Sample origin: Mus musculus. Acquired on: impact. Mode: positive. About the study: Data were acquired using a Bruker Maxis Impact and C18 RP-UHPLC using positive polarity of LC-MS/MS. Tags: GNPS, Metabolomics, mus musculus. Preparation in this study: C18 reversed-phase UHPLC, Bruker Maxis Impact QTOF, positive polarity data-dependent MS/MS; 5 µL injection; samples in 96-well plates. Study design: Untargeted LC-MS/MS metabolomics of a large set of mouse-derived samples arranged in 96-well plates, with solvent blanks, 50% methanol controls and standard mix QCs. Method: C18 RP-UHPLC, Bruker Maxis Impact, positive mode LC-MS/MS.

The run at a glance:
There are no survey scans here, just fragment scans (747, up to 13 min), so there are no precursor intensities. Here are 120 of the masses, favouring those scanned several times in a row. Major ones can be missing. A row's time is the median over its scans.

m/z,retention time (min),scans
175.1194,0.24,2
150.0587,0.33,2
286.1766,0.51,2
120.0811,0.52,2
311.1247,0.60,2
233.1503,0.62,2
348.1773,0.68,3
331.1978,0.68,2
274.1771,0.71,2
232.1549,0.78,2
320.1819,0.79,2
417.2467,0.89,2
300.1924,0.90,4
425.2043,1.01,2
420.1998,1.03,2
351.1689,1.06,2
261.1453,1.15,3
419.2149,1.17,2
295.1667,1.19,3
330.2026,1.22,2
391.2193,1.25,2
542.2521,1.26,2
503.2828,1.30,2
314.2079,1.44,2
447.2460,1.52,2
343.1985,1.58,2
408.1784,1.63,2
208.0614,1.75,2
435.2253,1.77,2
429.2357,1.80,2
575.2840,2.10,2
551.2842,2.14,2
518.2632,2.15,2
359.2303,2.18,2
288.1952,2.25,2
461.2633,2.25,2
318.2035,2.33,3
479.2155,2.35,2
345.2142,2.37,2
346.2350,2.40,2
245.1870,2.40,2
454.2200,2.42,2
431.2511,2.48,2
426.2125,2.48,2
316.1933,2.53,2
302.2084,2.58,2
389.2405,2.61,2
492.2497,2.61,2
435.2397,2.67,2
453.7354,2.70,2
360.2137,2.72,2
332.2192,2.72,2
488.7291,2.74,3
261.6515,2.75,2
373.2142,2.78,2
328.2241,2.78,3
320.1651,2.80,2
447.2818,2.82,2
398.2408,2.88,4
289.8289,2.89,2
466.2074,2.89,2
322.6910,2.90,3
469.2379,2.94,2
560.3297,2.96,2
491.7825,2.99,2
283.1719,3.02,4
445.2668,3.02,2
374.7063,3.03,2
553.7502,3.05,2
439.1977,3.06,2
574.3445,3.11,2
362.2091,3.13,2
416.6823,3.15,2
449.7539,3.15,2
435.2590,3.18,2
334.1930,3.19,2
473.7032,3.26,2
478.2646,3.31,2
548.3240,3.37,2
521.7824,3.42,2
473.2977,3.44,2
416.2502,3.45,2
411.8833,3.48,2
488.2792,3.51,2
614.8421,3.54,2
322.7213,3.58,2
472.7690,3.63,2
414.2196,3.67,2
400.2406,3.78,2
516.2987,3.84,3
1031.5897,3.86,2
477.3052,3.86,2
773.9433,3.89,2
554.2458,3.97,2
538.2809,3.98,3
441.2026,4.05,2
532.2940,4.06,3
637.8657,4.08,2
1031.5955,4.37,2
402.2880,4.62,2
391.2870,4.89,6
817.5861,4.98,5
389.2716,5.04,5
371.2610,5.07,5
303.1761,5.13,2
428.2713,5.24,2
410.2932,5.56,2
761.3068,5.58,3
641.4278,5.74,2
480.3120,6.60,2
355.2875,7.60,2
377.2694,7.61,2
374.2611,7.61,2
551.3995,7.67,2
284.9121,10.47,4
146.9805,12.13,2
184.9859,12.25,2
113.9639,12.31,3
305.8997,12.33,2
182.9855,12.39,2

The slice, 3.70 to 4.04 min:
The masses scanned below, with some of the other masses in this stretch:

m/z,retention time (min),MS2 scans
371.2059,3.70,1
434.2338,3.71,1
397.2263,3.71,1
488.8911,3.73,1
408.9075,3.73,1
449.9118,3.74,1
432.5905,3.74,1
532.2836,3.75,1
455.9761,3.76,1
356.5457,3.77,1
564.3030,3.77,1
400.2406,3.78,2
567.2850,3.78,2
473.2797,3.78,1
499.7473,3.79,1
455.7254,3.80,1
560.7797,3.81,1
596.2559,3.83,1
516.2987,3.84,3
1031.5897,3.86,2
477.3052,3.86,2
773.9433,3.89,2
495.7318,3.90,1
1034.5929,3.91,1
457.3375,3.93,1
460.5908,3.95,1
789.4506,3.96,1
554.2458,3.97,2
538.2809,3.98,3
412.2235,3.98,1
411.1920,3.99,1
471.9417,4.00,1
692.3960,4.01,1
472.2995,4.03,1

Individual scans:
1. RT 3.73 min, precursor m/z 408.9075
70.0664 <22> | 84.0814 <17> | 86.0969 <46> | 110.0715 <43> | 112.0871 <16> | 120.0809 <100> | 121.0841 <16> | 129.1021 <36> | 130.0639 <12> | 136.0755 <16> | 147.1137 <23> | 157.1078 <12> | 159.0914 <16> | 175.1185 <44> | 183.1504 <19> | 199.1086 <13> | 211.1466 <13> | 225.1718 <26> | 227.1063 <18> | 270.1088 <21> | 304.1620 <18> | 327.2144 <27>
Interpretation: Small ions: 86.0969 C5H12N+, 84.0814 C5H10N+, 70.0664 C4H8N+. Possible markers: 86.0969 (leucine or isoleucine immonium), 84.0814 (lysine or pipecolate immonium), 70.0664 (proline immonium). No confident formula. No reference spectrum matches.

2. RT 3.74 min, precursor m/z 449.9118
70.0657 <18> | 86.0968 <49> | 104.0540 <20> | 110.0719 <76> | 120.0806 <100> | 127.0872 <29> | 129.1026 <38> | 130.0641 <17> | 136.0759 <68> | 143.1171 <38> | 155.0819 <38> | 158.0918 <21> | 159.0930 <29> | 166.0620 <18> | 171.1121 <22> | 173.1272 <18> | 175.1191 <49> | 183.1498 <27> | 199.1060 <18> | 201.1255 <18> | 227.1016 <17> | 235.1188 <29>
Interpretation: Small ions: 86.0968 C5H12N+, 70.0657 C4H8N+. Possible markers: 86.0968 (leucine or isoleucine immonium), 70.0657 (proline immonium). No confident formula. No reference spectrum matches.

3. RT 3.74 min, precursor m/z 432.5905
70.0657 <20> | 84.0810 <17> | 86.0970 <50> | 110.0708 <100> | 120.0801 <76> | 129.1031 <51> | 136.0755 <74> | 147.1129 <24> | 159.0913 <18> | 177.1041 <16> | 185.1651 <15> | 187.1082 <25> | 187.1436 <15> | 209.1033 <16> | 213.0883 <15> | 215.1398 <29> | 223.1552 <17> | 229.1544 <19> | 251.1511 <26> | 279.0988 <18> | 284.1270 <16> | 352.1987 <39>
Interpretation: Small ions: 86.0970 C5H12N+, 84.0810 C5H10N+, 70.0657 C4H8N+. Possible markers: 86.0970 (leucine or isoleucine immonium), 84.0810 (lysine or pipecolate immonium), 70.0657 (proline immonium). No confident formula. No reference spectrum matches.

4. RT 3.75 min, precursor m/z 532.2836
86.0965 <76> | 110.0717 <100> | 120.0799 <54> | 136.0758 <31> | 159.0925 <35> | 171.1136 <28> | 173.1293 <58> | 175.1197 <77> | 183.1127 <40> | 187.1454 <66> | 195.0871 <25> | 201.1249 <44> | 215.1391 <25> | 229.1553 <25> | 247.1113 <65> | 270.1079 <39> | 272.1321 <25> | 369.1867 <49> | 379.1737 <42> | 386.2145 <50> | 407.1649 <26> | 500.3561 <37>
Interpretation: Likely formula C26H37N5O7 ([M+H]+, ion C26H38N5O7+). A better scan would help confirm this.
Assigned peaks:
m/z 407.1649 C23H23N2O5+
m/z 270.1079 C6H16N5O7+
m/z 229.1553 C11H21N2O3+
m/z 201.1249 C9H17N2O3+
m/z 195.0871 C7H15O6+
m/z 187.1454 C9H19N2O2+
m/z 173.1293 C8H17N2O2+
m/z 171.1136 C8H15N2O2+
m/z 159.0925 C10H11N2+
m/z 110.0717 C5H8N3+
m/z 86.0965 C5H12N+

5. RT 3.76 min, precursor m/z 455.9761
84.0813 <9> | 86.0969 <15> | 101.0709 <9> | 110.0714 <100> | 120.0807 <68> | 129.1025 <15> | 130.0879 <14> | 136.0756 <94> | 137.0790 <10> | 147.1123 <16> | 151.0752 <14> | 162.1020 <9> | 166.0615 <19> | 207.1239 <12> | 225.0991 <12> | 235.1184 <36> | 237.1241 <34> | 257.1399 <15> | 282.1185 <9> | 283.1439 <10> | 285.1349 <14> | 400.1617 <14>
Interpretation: Small ions: 130.0879 C6H12NO2+, 101.0709 C4H9N2O+, 86.0969 C5H12N+, 84.0813 C5H10N+. No confident formula. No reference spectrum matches.

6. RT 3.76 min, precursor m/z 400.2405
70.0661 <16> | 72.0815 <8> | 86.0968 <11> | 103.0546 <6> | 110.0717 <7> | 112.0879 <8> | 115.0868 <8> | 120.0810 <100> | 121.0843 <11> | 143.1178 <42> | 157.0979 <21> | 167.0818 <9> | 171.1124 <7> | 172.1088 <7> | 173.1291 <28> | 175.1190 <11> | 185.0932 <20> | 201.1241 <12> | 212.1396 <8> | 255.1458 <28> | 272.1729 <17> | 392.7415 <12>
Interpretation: Small ions: 115.0868 C5H11N2O+, 103.0546 C8H7+, 86.0968 C5H12N+, 72.0815 C4H10N+, 70.0661 C4H8N+. Possible markers: 70.0661 (proline immonium). No confident formula. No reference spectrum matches.

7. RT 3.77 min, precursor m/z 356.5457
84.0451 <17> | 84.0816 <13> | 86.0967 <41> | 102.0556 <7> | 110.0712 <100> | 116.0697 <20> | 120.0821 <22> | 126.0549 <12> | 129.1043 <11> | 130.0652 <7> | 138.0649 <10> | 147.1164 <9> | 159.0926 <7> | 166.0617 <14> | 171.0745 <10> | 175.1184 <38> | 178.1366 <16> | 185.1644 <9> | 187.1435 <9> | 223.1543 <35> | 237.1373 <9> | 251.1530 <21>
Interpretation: Small ions: 102.0556 C4H8NO2+, 86.0967 C5H12N+, 84.0816 C5H10N+, 84.0451 C4H6NO+. Possible markers: 86.0967 (leucine or isoleucine immonium), 84.0451 (glutamate or glutamine fragment). No confident formula. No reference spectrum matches.

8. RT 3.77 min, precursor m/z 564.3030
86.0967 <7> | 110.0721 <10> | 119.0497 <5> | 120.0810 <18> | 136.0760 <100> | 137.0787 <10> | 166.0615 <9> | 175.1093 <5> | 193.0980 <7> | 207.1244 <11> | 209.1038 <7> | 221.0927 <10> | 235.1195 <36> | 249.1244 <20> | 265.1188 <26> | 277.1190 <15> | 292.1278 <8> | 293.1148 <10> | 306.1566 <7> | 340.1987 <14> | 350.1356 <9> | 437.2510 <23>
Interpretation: Likely formula C27H41N5O8 ([M+H]+, ion C27H42N5O8+). A better scan would help confirm this.
Assigned peaks:
m/z 293.1148 C14H17N2O5+
m/z 292.1278 C9H18N5O6+
m/z 277.1190 C14H17N2O4+
m/z 249.1244 C13H17N2O3+
m/z 221.0927 C11H13N2O3+
m/z 193.0980 C10H13N2O2+
m/z 166.0615 C7H8N3O2+
m/z 119.0497 C8H7O+
m/z 110.0721 C5H8N3+
m/z 86.0967 C5H12N+

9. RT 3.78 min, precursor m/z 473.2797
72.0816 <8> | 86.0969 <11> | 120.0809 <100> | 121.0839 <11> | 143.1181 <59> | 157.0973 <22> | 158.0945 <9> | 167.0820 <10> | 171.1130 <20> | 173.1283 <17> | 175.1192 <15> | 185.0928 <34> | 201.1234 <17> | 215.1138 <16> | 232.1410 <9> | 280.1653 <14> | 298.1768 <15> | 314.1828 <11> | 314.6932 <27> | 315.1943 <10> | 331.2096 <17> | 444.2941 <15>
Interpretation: Small ions: 86.0969 C5H12N+, 72.0816 C4H10N+. No confident formula. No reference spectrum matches.

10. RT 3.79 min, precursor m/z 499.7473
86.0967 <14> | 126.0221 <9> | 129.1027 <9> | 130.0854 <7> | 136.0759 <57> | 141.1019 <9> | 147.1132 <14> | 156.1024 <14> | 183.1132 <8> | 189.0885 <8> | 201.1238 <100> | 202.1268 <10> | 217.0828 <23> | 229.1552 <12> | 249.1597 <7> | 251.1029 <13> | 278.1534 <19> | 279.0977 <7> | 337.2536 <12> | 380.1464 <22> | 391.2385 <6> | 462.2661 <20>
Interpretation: Small ions: 86.0967 C5H12N+. No confident formula. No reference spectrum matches.

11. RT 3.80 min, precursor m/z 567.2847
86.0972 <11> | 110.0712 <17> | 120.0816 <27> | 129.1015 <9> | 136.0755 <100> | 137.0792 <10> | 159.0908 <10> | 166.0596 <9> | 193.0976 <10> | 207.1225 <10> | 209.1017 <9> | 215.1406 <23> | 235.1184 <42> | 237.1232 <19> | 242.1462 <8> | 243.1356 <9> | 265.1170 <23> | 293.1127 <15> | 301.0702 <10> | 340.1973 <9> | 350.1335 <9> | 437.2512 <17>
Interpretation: Small ions: 86.0972 C5H12N+. No confident formula. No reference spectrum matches.

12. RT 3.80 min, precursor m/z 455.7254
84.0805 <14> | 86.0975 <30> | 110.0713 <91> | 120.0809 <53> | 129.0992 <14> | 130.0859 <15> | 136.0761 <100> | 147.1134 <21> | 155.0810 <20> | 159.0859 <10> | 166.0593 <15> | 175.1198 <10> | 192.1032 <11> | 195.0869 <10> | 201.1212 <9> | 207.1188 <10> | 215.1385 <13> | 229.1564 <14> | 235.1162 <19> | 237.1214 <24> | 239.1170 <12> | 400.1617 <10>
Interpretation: Small ions: 86.0975 C5H12N+, 84.0805 C5H10N+. Possible markers: 86.0975 (leucine or isoleucine immonium). No confident formula. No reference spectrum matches.

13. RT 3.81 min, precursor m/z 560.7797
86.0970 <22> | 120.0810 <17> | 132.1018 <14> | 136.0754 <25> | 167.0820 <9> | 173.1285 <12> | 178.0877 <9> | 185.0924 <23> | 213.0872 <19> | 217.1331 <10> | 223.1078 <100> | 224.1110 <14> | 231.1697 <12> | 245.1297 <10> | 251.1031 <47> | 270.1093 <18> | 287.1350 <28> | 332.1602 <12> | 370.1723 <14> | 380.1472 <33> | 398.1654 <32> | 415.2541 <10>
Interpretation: Small ions: 86.0970 C5H12N+. Possible markers: 86.0970 (leucine or isoleucine immonium). No confident formula. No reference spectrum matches.

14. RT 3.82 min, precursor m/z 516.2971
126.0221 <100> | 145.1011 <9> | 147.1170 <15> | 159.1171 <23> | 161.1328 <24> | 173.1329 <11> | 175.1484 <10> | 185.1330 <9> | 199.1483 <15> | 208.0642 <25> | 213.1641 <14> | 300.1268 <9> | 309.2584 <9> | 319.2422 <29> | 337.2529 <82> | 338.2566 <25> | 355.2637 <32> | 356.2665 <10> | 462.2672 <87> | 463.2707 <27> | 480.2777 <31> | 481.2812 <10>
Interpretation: Likely formula C26H45NO7S ([M+H]+, ion C26H46NO7S+). Likely class: Steroids and steroid derivatives.
Assigned peaks:
m/z 480.2777 C26H42NO5S+ (2 H2O lost)
m/z 355.2637 C24H35O2+
m/z 337.2529 C24H33O+
m/z 319.2422 C24H31+
m/z 309.2584 C23H33+
m/z 300.1268 C14H22NO4S+
m/z 213.1641 C16H21+
m/z 208.0642 C7H14NO4S+
m/z 199.1483 C15H19+
m/z 185.1330 C14H17+
m/z 175.1484 C13H19+
m/z 173.1329 C13H17+
m/z 161.1328 C12H17+
m/z 159.1171 C12H15+
m/z 145.1011 C11H13+
m/z 126.0221 C2H8NO3S+

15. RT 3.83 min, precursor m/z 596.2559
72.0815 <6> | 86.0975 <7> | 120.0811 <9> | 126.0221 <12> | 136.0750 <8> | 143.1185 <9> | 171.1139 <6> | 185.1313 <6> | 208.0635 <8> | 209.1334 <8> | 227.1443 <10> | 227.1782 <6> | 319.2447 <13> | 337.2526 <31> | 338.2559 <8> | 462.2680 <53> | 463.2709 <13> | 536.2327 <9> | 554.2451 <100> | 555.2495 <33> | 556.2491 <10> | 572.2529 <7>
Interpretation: Likely formula C26H45NO10S2 ([M+H]+, ion C26H46NO10S2+). Likely class: Steroids and steroid derivatives.
Possible structures for C26H45NO10S2 [M+H]+ (probability):
0.45 3-Sulfocholyltaurine, CC(CCC(=O)NCCS(=O)(=O)O)C1CCC2C3C(O)CC4CC(OS(=O)(=O)O)CCC4(C)C3CC(O)C12C
0.07 CC(CCC(=O)NCCS(=O)(=O)O)C1CCC2C3C(OS(=O)(=O)O)CC4CC(O)CCC4(C)C3CC(O)C12C
0.48 something else
Assigned peaks:
m/z 554.2451 C24H44NO9S2+ (C2H2O lost)
m/z 337.2526 C24H33O+
m/z 319.2447 C24H31+
m/z 227.1443 C16H19O+
m/z 209.1334 C16H17+
m/z 208.0635 C7H14NO4S+
m/z 126.0221 C2H8NO3S+
m/z 86.0975 C5H12N+
m/z 72.0815 C4H10N+

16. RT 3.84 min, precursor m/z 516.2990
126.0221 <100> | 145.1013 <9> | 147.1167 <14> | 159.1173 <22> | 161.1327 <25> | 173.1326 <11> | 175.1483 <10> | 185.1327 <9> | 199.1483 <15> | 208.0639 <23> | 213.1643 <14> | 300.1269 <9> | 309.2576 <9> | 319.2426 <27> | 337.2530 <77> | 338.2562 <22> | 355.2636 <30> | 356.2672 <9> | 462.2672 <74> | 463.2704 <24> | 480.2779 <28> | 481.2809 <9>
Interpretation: Likely formula C26H45NO7S ([M+H]+, ion C26H46NO7S+). Likely class: Steroids and steroid derivatives.
Assigned peaks:
m/z 480.2779 C26H42NO5S+ (2 H2O lost)
m/z 355.2636 C24H35O2+
m/z 337.2530 C24H33O+
m/z 319.2426 C24H31+
m/z 309.2576 C23H33+
m/z 300.1269 C14H22NO4S+
m/z 213.1643 C16H21+
m/z 208.0639 C7H14NO4S+
m/z 199.1483 C15H19+
m/z 185.1327 C14H17+
m/z 175.1483 C13H19+
m/z 173.1326 C13H17+
m/z 161.1327 C12H17+
m/z 159.1173 C12H15+
m/z 145.1013 C11H13+
m/z 126.0221 C2H8NO3S+

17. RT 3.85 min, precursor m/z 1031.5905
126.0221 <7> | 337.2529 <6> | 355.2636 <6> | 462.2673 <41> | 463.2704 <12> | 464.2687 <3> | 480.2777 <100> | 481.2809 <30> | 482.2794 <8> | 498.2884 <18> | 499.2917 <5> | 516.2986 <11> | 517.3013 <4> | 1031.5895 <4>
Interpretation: The ion is C52H91N2O14S2+. Likely class: Steroids and steroid derivatives.

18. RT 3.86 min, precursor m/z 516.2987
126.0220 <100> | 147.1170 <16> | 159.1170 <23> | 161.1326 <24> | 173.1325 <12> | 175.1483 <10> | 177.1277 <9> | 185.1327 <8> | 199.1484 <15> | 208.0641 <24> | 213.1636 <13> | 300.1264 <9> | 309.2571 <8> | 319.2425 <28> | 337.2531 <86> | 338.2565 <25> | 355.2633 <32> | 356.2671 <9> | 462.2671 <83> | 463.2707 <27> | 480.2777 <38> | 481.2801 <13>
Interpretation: Neutral formula C26H45NO7S ([M+H]+); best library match taurohyocholic acid, SMILES C12(C)CCC(O)CC1C(O)C(O)C1C3CCC(C(C)CCC(=O)NCCS(=O)(=O)O)C3(C)CCC12. Class: Steroids and steroid derivatives.
Assigned peaks:
m/z 480.2777 C26H42NO5S+ (2 H2O lost)
m/z 355.2633 C24H35O2+
m/z 337.2531 C24H33O+
m/z 319.2425 C24H31+
m/z 213.1636 C16H21+
m/z 208.0641 C7H14NO4S+ (*C(C)CCC(=O)NCCS(=O)(=O)O)
m/z 199.1484 C15H19+
m/z 185.1327 C14H17+
m/z 177.1277 C12H17O+
m/z 175.1483 C13H19+
m/z 173.1325 C13H17+
m/z 161.1326 C12H17+
m/z 159.1170 C12H15+
m/z 126.0220 C2H8NO3S+

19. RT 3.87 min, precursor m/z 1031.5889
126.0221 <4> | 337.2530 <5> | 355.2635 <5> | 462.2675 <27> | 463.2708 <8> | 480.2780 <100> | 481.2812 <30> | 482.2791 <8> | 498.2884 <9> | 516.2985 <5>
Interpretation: The ion is C52H91N2O14S2+. Likely class: Steroids and steroid derivatives.

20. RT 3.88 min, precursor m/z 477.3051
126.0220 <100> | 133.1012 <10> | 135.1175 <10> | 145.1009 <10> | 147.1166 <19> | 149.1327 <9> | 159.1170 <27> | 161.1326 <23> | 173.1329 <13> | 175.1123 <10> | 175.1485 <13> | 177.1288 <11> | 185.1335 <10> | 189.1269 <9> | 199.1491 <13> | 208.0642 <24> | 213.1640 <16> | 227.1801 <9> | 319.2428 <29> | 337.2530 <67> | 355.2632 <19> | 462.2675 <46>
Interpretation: Small ions: 135.1175 C10H15+. No confident formula. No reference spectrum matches.

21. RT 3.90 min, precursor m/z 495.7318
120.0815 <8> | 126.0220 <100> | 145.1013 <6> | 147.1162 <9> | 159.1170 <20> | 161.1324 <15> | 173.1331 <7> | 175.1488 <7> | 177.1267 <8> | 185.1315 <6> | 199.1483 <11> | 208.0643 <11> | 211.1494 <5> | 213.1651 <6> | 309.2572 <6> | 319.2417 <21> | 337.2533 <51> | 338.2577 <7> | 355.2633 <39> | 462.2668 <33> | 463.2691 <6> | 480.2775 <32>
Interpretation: No confident formula. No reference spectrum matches.

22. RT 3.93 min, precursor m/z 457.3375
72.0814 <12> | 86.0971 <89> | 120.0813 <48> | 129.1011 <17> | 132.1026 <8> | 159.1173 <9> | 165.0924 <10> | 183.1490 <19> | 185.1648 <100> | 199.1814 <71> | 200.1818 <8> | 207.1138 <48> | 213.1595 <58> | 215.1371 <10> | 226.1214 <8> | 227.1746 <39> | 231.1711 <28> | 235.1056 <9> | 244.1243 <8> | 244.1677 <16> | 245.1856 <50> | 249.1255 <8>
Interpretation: Likely formula C23H44N4O5 ([M+H]+, ion C23H45N4O5+).
Assigned peaks:
m/z 249.1255 C13H17N2O3+
m/z 244.1677 C11H22N3O3+
m/z 235.1056 C7H15N4O5+
m/z 231.1711 C11H23N2O3+
m/z 213.1595 C11H21N2O2+
m/z 207.1138 C11H15N2O2+
m/z 199.1814 C11H23N2O+
m/z 185.1648 C10H21N2O+
m/z 183.1490 C10H19N2O+
m/z 165.0924 C10H13O2+
m/z 159.1173 C12H15+
m/z 132.1026 C6H14NO2+
m/z 86.0971 C5H12N+
m/z 72.0814 C4H10N+

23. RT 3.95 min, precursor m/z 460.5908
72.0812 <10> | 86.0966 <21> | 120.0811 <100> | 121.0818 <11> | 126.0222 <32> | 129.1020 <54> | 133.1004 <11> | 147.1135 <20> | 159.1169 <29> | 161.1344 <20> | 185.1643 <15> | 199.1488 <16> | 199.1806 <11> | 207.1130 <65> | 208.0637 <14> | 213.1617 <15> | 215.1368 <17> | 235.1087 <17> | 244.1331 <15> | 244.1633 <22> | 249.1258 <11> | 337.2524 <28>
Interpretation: Small ions: 161.1344 C12H17+, 86.0966 C5H12N+, 72.0812 C4H10N+. Possible markers: 86.0966 (leucine or isoleucine immonium). No confident formula. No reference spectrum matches.

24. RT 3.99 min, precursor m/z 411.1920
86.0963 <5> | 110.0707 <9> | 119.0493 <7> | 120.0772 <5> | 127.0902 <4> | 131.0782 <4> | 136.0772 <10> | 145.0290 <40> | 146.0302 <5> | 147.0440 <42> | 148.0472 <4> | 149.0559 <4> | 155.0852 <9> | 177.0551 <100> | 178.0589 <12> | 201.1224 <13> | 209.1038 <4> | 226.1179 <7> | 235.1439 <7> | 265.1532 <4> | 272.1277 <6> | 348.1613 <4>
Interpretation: Likely COc1cc(C=CC(=O)NCCCCNC(=O)C=Cc2ccc(O)cc2)ccc1O (C23H26N2O5, [M+H]+). Likely class: Cinnamic acids and derivatives.
Possible structures for C23H26N2O5 [M+H]+ (probability):
0.76 COc1cc(C=CC(=O)NCCCCNC(=O)C=Cc2ccc(O)cc2)ccc1O
0.24 something else
Assigned peaks:
m/z 235.1439 C13H19N2O2+ (*NCCCCNC(=O)C=Cc1ccc(O)cc1)
m/z 177.0551 C10H9O3+ feruloyl acylium
m/z 147.0440 C9H7O2+ coumaroyl acylium
m/z 145.0290 C9H5O2+
m/z 119.0493 C8H7O+ (*C=Cc1ccc(O)cc1)
m/z 86.0963 C5H12N+

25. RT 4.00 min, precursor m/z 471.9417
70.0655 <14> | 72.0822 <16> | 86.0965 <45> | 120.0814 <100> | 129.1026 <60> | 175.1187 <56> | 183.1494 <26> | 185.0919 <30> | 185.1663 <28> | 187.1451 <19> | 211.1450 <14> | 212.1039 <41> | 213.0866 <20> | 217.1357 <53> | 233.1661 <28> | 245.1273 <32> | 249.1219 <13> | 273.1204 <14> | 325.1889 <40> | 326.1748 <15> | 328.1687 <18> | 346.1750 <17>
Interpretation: Small ions: 86.0965 C5H12N+, 72.0822 C4H10N+, 70.0655 C4H8N+. Possible markers: 86.0965 (leucine or isoleucine immonium). No confident formula. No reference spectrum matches.

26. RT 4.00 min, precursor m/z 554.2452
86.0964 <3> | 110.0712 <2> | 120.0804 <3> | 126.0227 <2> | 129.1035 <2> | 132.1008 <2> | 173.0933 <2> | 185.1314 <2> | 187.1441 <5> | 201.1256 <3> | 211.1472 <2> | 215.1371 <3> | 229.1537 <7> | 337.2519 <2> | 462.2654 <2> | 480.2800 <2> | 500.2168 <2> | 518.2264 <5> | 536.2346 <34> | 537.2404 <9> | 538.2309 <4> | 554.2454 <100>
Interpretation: Mass differences fit H2O to 536.2346, 2 H2O to 518.2264. Small ions: 86.0964 C5H12N+. No confident formula. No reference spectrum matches.

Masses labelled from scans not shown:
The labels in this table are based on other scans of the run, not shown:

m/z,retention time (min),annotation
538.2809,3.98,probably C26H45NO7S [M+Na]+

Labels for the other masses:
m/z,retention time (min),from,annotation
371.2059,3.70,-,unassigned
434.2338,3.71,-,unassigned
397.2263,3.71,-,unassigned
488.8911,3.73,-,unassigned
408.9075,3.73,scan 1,unassigned
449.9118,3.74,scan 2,unassigned
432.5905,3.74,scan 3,unassigned
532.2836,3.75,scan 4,probably C26H37N5O7 [M+H]+
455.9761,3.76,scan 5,unassigned
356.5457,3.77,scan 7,unassigned
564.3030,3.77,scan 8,probably C27H41N5O8 [M+H]+
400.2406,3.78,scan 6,unassigned
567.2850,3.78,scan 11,unassigned
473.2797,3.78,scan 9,unassigned
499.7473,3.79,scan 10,unassigned
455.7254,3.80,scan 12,unassigned
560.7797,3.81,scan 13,unassigned
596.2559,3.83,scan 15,probably C26H45NO10S2 [M+H]+
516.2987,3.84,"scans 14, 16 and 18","putatively taurohyocholic acid, C26H45NO7S [M+H]+"
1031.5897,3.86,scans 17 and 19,C52H91N2O14S2+
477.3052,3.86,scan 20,unassigned
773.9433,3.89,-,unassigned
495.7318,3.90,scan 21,unassigned
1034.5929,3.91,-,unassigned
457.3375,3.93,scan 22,probably C23H44N4O5 [M+H]+
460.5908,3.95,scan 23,unassigned
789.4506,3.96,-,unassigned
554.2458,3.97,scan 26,unassigned
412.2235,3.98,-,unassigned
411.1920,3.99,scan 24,"likely COc1cc(C=CC(=O)NCCCCNC(=O)C=Cc2ccc(O)cc2)ccc1O, C23H26N2O5 [M+H]+"
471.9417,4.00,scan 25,unassigned
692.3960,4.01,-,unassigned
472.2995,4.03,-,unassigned